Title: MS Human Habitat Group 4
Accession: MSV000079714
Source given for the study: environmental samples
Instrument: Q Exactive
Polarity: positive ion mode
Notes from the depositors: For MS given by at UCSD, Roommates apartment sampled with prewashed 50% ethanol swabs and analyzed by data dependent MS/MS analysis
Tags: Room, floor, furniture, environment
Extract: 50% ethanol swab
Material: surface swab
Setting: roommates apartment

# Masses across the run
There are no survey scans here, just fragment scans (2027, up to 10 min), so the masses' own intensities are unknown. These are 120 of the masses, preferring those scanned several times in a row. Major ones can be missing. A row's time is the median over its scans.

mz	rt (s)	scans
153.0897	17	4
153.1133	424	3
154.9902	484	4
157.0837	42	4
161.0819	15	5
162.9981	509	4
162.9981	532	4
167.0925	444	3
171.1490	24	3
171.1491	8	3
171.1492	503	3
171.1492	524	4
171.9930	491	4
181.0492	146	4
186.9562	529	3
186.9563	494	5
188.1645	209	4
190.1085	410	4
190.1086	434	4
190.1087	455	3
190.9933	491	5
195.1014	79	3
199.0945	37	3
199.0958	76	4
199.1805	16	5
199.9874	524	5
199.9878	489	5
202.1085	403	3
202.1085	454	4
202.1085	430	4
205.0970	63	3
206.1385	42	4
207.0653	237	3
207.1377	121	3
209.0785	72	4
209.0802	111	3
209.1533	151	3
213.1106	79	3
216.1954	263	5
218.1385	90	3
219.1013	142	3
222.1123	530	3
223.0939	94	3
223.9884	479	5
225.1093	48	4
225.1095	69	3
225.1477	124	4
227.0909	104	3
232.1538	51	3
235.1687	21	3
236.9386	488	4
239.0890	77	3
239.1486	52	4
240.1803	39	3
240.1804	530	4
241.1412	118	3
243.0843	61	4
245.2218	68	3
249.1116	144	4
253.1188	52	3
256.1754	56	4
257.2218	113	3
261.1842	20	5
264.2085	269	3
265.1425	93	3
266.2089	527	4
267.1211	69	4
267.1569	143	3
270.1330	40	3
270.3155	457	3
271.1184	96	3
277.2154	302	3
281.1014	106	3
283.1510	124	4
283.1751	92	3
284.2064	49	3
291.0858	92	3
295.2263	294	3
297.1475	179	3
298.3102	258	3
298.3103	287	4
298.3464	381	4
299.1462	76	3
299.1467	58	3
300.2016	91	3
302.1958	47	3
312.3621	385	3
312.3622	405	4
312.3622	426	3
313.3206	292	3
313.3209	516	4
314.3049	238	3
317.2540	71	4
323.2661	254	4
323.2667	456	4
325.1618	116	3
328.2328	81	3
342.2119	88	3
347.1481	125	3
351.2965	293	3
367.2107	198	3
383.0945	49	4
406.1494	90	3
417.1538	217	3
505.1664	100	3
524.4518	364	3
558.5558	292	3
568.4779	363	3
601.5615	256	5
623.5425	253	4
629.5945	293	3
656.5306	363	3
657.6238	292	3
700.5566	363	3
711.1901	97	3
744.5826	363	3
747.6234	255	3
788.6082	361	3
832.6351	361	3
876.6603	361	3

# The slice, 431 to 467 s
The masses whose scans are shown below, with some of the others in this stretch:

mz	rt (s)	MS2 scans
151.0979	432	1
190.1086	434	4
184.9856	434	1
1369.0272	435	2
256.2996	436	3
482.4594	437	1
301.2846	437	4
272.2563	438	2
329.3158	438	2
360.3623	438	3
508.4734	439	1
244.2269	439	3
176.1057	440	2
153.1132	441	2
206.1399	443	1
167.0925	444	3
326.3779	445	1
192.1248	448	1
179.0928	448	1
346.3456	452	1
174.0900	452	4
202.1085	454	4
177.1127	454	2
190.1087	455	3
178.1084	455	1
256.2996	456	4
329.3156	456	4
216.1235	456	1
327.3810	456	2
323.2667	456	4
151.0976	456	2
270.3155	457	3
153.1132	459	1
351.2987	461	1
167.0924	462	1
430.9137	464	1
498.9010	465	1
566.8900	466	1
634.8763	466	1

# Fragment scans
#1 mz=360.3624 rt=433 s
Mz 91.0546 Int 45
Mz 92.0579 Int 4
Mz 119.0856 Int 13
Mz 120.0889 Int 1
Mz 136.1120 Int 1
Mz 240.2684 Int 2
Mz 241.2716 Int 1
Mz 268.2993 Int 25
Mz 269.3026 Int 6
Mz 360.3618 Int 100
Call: The ion is C25H46N+. Likely class: Benzene and substituted derivatives.
Annotated peaks: 360.3618 = C25H46N+ (precursor); 268.2993 = C18H38N+ loss of C7H8; 240.2684 = C16H34N+; 119.0856 = C9H11+; 91.0546 = C7H7+

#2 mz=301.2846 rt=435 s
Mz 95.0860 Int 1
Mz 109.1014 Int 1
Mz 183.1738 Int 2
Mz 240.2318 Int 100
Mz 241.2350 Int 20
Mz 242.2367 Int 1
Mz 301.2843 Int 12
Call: Likely lauramidopropyl dimethylamine oxide, CCCCCCCCCCCC(=O)NCCC[N+](C)(C)[O-] or a close isomer (C17H36N2O2, [M+H]+). Likely class: Fatty Acyls.
Annotated peaks: 301.2843 = C17H37N2O2+ (precursor); 240.2318 = C15H30NO+ loss of C2H7NO

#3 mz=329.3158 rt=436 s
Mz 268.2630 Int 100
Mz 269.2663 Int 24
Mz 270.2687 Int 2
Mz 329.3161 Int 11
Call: [M+H]+ of C19H40N2O2; a weak lead is N,N-dimethyl-3-(tetradecanoylamino)propan-1-amine oxide, CCCCCCCCCCCCCC(=O)NCCC[N+](C)(C)[O-] or something close to it. Likely class: Fatty Acyls.
Possible structures for C19H40N2O2 [M+H]+ (probability): N,N-dimethyl-3-(tetradecanoylamino)propan-1-amine oxide, CCCCCCCCCCCCCC(=O)NCCC[N+](C)(C)[O-], p=0.48; not listed, p=0.52
Annotated peaks: 329.3161 = C19H41N2O2+ (precursor); 268.2630 = C17H34NO+ loss of C2H7NO

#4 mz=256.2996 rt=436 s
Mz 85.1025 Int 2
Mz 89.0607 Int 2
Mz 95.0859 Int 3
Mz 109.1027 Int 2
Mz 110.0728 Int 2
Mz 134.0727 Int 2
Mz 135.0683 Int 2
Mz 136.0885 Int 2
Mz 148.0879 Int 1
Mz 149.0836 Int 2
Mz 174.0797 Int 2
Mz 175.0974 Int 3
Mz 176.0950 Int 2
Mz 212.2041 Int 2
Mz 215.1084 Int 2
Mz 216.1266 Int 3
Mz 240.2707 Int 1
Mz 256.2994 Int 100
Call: Best ion formula, uncertain: C17H38N+. A better scan would help confirm this.

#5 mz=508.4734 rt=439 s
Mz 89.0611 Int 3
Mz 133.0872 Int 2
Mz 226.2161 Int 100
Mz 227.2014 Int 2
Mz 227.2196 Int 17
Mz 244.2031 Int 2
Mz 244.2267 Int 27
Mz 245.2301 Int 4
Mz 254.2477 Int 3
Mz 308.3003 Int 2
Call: Ion C32H62NO3+, likely [M+H]+ of C32H61NO3; structure open.
Possible structures for C32H61NO3 [M+H]+ (probability): CCCCCCCCC=CCCCCCCCC(=O)OCCNC(=O)CCCCCCCCCCC (in silico), p=0.11; not listed, p=0.89
Annotated peaks: 244.2267 = C14H30NO2+; 226.2161 = C14H28NO+

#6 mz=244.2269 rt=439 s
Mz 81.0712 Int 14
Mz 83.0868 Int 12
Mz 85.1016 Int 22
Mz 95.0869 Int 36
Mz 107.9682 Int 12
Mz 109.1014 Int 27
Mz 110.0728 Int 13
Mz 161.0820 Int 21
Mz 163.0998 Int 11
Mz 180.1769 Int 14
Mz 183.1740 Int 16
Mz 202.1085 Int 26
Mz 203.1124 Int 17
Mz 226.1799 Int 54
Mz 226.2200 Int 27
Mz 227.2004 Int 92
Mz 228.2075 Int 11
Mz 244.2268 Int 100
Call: The ion is C14H30NO2+.

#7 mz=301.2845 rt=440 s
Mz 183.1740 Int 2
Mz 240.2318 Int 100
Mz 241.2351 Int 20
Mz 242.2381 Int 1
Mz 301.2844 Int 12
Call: Likely lauramidopropyl dimethylamine oxide, CCCCCCCCCCCC(=O)NCCC[N+](C)(C)[O-] or a close isomer (C17H36N2O2, [M+H]+). Likely class: Fatty Acyls.
Annotated peaks: 301.2844 = C17H37N2O2+ (precursor); 240.2318 = C15H30NO+ loss of C2H7NO

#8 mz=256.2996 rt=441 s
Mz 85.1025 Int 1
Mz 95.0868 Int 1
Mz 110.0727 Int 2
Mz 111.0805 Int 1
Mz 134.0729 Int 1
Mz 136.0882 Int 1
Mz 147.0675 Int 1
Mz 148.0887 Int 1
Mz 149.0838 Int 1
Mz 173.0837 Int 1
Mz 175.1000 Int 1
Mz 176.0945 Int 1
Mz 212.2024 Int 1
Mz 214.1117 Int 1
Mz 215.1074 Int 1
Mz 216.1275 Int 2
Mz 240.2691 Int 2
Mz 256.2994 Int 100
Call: Best ion formula, uncertain: C17H38N+.

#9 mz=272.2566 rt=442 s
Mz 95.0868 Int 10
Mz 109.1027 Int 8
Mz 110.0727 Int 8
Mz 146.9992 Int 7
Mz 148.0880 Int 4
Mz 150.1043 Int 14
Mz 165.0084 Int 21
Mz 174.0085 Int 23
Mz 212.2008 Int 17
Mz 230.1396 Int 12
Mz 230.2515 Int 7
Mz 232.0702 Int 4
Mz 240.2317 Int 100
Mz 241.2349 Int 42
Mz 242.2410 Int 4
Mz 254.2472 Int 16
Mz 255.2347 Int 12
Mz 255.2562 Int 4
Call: Precursor loses H2O to 254.2472, CH4O to 240.2317.

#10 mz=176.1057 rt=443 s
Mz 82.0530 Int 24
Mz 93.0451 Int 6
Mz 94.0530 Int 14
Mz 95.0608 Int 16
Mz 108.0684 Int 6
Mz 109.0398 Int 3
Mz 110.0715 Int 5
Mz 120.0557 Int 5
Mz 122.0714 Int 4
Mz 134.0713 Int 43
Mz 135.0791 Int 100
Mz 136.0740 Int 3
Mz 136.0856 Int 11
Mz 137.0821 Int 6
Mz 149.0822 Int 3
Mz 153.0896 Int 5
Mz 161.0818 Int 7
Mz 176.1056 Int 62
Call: By mass alone: 161.0818 C8H9N4+, 137.0821 C6H9N4+, 134.0713 C7H8N3+.

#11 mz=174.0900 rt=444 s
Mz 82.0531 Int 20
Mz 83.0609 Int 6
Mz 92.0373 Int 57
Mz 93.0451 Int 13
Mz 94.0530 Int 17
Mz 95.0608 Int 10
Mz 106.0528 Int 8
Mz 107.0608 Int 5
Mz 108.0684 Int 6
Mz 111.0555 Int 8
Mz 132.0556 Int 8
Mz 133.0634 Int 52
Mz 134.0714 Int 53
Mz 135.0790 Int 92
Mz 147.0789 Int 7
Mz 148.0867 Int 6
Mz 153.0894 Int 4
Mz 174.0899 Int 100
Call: By mass alone: 134.0714 C7H8N3+, 132.0556 C7H6N3+, 107.0608 C6H7N2+.

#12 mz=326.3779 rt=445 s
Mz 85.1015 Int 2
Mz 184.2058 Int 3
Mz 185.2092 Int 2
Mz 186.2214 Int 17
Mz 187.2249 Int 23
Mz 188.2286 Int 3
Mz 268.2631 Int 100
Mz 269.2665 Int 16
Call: Best ion formula, uncertain: C22H48N+. Much of the strong signal is not assigned to this ion.

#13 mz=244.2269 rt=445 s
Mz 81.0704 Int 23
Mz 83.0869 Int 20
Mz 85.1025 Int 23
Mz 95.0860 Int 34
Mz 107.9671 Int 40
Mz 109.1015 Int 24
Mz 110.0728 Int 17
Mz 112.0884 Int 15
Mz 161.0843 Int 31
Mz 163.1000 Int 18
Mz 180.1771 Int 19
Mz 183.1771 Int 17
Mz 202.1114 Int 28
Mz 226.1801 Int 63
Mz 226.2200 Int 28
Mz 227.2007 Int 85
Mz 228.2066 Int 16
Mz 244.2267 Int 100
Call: The ion is C14H30NO2+.

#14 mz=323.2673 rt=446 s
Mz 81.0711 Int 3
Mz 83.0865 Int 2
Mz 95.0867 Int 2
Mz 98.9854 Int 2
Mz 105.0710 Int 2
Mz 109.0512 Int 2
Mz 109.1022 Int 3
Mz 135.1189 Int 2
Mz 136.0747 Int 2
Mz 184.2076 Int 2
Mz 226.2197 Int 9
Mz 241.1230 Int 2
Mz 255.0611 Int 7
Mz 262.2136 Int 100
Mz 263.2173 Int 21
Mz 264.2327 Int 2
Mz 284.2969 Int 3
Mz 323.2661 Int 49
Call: Likely lauramidopropyl dimethylamine oxide, CCCCCCCCCCCC(=O)NCCC[N+](C)(C)[O-] or a close isomer (C17H36N2O2, [M+Na]+). Likely class: Fatty Acyls. Another ion of the same compound would help confirm this.
Annotated peaks: 323.2661 = C17H36N2NaO2+ (precursor); 262.2136 = C15H29NNaO+ loss of C2H7NO

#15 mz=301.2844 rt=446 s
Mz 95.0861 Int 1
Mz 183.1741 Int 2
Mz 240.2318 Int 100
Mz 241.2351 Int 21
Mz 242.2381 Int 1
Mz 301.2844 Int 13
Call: Likely lauramidopropyl dimethylamine oxide, CCCCCCCCCCCC(=O)NCCC[N+](C)(C)[O-] or a close isomer (C17H36N2O2, [M+H]+). Likely class: Fatty Acyls.
Annotated peaks: 301.2844 = C17H37N2O2+ (precursor); 240.2318 = C15H30NO+ loss of C2H7NO

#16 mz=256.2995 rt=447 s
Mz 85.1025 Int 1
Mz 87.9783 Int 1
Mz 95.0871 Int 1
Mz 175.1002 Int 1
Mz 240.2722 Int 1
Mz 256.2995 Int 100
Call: Best ion formula, uncertain: C17H38N+.

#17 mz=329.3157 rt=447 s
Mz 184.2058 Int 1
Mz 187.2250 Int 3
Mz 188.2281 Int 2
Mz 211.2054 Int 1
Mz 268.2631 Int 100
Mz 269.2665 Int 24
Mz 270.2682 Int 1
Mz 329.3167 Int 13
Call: [M+H]+ of C19H40N2O2; a weak lead is N,N-dimethyl-3-(tetradecanoylamino)propan-1-amine oxide, CCCCCCCCCCCCCC(=O)NCCC[N+](C)(C)[O-] or something close to it. Likely class: Fatty Acyls.
Possible structures for C19H40N2O2 [M+H]+ (probability): N,N-dimethyl-3-(tetradecanoylamino)propan-1-amine oxide, CCCCCCCCCCCCCC(=O)NCCC[N+](C)(C)[O-], p=0.48; not listed, p=0.52
Annotated peaks: 329.3167 = C19H41N2O2+ (precursor); 268.2631 = C17H34NO+ loss of C2H7NO

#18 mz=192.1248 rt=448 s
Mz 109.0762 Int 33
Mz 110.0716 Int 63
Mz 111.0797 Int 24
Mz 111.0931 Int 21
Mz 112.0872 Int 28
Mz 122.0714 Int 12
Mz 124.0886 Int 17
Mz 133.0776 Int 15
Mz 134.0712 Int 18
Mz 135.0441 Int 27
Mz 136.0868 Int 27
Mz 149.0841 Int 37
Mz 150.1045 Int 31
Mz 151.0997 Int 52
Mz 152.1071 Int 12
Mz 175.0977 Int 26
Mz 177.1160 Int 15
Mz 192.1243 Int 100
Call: The ion is C9H14N5+.

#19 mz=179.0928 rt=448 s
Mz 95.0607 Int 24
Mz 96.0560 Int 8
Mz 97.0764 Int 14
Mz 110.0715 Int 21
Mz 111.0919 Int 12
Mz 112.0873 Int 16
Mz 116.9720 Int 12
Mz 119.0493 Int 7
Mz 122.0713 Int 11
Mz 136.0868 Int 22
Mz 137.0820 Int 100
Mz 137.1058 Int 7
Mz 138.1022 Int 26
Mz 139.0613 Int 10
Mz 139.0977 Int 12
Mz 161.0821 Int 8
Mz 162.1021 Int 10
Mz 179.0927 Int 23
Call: Ion C8H11N4O+, likely [M+H]+ of C8H10N4O; structure open.
Annotated peaks: 179.0927 = C8H11N4O+ (precursor); 161.0821 = C8H9N4+ loss of H2O; 139.0613 = C5H7N4O+ loss of C3H4; 137.0820 = C6H9N4+ loss of C2H2O; 136.0868 = C7H10N3+ loss of HNCO; 122.0713 = C6H8N3+ loss of C2H3NO; 112.0873 = C5H10N3+ loss of C3HNO; 111.0919 = C6H11N2+ loss of C2N2O; 110.0715 = C5H8N3+ loss of C3H3NO; 97.0764 = C5H9N2+ loss of C3H2N2O; 96.0560 = C4H6N3+ loss of C4H5NO; 95.0607 = C5H7N2+ loss of C3H4N2O

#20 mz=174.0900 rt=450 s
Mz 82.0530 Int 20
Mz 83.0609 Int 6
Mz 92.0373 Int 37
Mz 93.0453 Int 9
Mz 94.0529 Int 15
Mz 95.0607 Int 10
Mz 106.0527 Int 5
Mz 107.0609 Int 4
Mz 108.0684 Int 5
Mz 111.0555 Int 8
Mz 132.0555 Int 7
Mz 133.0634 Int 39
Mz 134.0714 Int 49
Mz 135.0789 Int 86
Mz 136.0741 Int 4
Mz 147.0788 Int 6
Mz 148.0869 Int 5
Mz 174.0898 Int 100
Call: By mass alone: 134.0714 C7H8N3+, 132.0555 C7H6N3+.

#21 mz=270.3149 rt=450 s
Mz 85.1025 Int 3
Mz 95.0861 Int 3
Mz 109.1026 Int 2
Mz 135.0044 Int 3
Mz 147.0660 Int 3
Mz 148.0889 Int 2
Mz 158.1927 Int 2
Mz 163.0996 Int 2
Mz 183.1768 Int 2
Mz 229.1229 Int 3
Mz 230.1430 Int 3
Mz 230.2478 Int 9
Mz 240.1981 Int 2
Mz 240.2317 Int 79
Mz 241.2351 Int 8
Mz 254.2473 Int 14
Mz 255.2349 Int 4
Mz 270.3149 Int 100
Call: Best ion formula, uncertain: C18H40N+. This spectrum alone may not be enough to confirm it.

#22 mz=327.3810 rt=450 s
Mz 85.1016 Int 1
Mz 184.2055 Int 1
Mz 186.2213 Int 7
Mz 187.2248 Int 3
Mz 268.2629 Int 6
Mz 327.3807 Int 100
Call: Best ion formula, uncertain: C22H48N+. What was isolated is the M+1 isotope of that ion.

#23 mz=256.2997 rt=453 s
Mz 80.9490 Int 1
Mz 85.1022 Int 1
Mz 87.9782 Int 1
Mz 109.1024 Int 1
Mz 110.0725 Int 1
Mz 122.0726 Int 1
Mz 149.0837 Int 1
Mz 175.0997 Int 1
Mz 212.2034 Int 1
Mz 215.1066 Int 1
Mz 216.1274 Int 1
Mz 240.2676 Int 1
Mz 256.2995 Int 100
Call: The ion is C17H38N+.

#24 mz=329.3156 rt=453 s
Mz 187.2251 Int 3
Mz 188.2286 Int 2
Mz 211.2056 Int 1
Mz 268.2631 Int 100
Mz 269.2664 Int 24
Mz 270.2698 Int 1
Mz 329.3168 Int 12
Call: [M+H]+ of C19H40N2O2; a weak lead is N,N-dimethyl-3-(tetradecanoylamino)propan-1-amine oxide, CCCCCCCCCCCCCC(=O)NCCC[N+](C)(C)[O-] or something close to it. Likely class: Fatty Acyls.
Possible structures for C19H40N2O2 [M+H]+ (probability): N,N-dimethyl-3-(tetradecanoylamino)propan-1-amine oxide, CCCCCCCCCCCCCC(=O)NCCC[N+](C)(C)[O-], p=0.48; not listed, p=0.52
Annotated peaks: 329.3168 = C19H41N2O2+ (precursor); 268.2631 = C17H34NO+ loss of C2H7NO

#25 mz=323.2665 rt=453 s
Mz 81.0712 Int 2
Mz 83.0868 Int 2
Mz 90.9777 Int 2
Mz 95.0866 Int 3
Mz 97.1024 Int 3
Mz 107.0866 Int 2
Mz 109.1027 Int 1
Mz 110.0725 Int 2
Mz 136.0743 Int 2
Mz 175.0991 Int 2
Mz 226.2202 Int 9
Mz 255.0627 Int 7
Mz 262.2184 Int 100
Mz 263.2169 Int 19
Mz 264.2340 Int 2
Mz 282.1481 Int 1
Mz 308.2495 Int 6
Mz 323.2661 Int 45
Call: The ion is C17H36N2NaO2+. Another ion of the same compound would help confirm this. Much of the strong signal is not assigned to this ion.

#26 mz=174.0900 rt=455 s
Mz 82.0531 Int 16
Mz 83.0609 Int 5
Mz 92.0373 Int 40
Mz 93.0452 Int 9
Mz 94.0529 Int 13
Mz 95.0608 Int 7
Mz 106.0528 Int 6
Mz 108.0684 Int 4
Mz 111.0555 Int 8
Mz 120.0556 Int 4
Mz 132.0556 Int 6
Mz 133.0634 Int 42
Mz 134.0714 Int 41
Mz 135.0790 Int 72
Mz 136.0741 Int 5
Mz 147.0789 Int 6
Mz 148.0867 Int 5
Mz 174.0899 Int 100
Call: By mass alone: 134.0714 C7H8N3+, 132.0556 C7H6N3+, 120.0556 C6H6N3+, 95.0608 C5H7N2+.

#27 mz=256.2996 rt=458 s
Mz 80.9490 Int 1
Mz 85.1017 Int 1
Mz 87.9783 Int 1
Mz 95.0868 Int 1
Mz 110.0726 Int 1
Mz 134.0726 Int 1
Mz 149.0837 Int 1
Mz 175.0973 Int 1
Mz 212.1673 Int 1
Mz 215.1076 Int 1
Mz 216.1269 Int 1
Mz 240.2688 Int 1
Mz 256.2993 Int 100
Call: The ion is C17H38N+.

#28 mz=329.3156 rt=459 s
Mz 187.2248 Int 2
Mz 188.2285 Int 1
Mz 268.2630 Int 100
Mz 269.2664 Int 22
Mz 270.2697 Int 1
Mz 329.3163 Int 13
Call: [M+H]+ of C19H40N2O2; a weak lead is N,N-dimethyl-3-(tetradecanoylamino)propan-1-amine oxide, CCCCCCCCCCCCCC(=O)NCCC[N+](C)(C)[O-] or something close to it. Likely class: Fatty Acyls.
Possible structures for C19H40N2O2 [M+H]+ (probability): N,N-dimethyl-3-(tetradecanoylamino)propan-1-amine oxide, CCCCCCCCCCCCCC(=O)NCCC[N+](C)(C)[O-], p=0.48; not listed, p=0.52
Annotated peaks: 329.3163 = C19H41N2O2+ (precursor); 268.2630 = C17H34NO+ loss of C2H7NO

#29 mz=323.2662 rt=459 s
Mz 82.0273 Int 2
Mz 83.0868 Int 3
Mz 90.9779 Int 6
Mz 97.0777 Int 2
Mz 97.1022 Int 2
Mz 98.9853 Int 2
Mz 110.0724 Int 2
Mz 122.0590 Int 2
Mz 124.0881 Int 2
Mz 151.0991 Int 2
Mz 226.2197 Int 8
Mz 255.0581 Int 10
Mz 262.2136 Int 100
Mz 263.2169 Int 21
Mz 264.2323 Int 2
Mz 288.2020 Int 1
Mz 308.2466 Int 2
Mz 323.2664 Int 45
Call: Likely lauramidopropyl dimethylamine oxide, CCCCCCCCCCCC(=O)NCCC[N+](C)(C)[O-] or a close isomer (C17H36N2O2, [M+Na]+). Likely class: Fatty Acyls. Another ion of the same compound would help confirm this.
Annotated peaks: 323.2664 = C17H36N2NaO2+ (precursor); 262.2136 = C15H29NNaO+ loss of C2H7NO

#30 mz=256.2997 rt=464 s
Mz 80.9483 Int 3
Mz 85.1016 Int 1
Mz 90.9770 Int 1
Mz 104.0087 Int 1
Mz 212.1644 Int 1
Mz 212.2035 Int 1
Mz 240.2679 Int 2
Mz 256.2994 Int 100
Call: Best ion formula, uncertain: C17H38N+.

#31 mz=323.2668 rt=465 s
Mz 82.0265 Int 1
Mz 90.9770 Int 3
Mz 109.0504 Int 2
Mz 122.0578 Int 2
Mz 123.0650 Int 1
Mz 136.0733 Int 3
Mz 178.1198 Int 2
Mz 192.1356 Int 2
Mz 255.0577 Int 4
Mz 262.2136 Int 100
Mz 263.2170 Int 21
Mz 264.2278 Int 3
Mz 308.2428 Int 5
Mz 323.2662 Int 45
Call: Likely lauramidopropyl dimethylamine oxide, CCCCCCCCCCCC(=O)NCCC[N+](C)(C)[O-] or a close isomer (C17H36N2O2, [M+Na]+). Likely class: Fatty Acyls. Another ion of the same compound would help confirm this.
Annotated peaks: 323.2662 = C17H36N2NaO2+ (precursor); 262.2136 = C15H29NNaO+ loss of C2H7NO

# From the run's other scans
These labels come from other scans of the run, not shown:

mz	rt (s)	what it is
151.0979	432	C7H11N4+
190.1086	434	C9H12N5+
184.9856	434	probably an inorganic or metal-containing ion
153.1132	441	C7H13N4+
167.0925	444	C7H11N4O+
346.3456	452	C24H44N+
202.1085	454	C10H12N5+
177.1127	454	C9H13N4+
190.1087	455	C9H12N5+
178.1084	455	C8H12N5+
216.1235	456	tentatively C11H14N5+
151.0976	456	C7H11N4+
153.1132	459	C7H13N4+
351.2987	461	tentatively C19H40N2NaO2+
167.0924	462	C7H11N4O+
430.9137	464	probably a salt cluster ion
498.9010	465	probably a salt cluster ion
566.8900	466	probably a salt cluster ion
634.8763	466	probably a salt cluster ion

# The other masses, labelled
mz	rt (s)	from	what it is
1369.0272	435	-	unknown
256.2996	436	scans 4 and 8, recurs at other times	tentatively C17H38N+ (perhaps background, or a peak's tail)
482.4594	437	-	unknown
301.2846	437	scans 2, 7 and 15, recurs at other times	likely lauramidopropyl dimethylamine oxide or an isomer, C17H36N2O2 [M+H]+, usually a lab contaminant (perhaps background, or a peak's tail)
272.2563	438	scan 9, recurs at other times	unknown (perhaps background, or a peak's tail)
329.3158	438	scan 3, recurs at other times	tentatively N,N-dimethyl-3-(tetradecanoylamino)propan-1-amine oxide or an isomer, C19H40N2O2 [M+H]+, usually a lab contaminant (perhaps background, or a peak's tail)
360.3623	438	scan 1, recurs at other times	C25H46N+ (perhaps background, or a peak's tail)
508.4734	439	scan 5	probably C32H61NO3 [M+H]+
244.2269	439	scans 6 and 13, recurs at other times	probably C14H30NO2+ (perhaps background, or a peak's tail)
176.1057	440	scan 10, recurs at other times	unknown (perhaps background, or a peak's tail)
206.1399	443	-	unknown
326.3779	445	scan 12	tentatively C22H48N+ (the spectrum may be mixed)
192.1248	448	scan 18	probably C9H14N5+
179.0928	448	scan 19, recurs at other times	probably C8H10N4O [M+H]+ (perhaps background, or a peak's tail)
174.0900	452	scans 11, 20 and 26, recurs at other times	unknown (perhaps background, or a peak's tail)
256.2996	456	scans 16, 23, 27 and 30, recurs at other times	tentatively C17H38N+ (perhaps background, or a peak's tail)
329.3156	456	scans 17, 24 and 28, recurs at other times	tentatively N,N-dimethyl-3-(tetradecanoylamino)propan-1-amine oxide or an isomer, C19H40N2O2 [M+H]+, usually a lab contaminant (perhaps background, or a peak's tail)
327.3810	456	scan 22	perhaps an isotope peak of C22H48N+
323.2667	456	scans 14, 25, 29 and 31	likely lauramidopropyl dimethylamine oxide or an isomer, C17H36N2O2 [M+Na]+, usually a lab contaminant
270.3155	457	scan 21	tentatively C18H40N+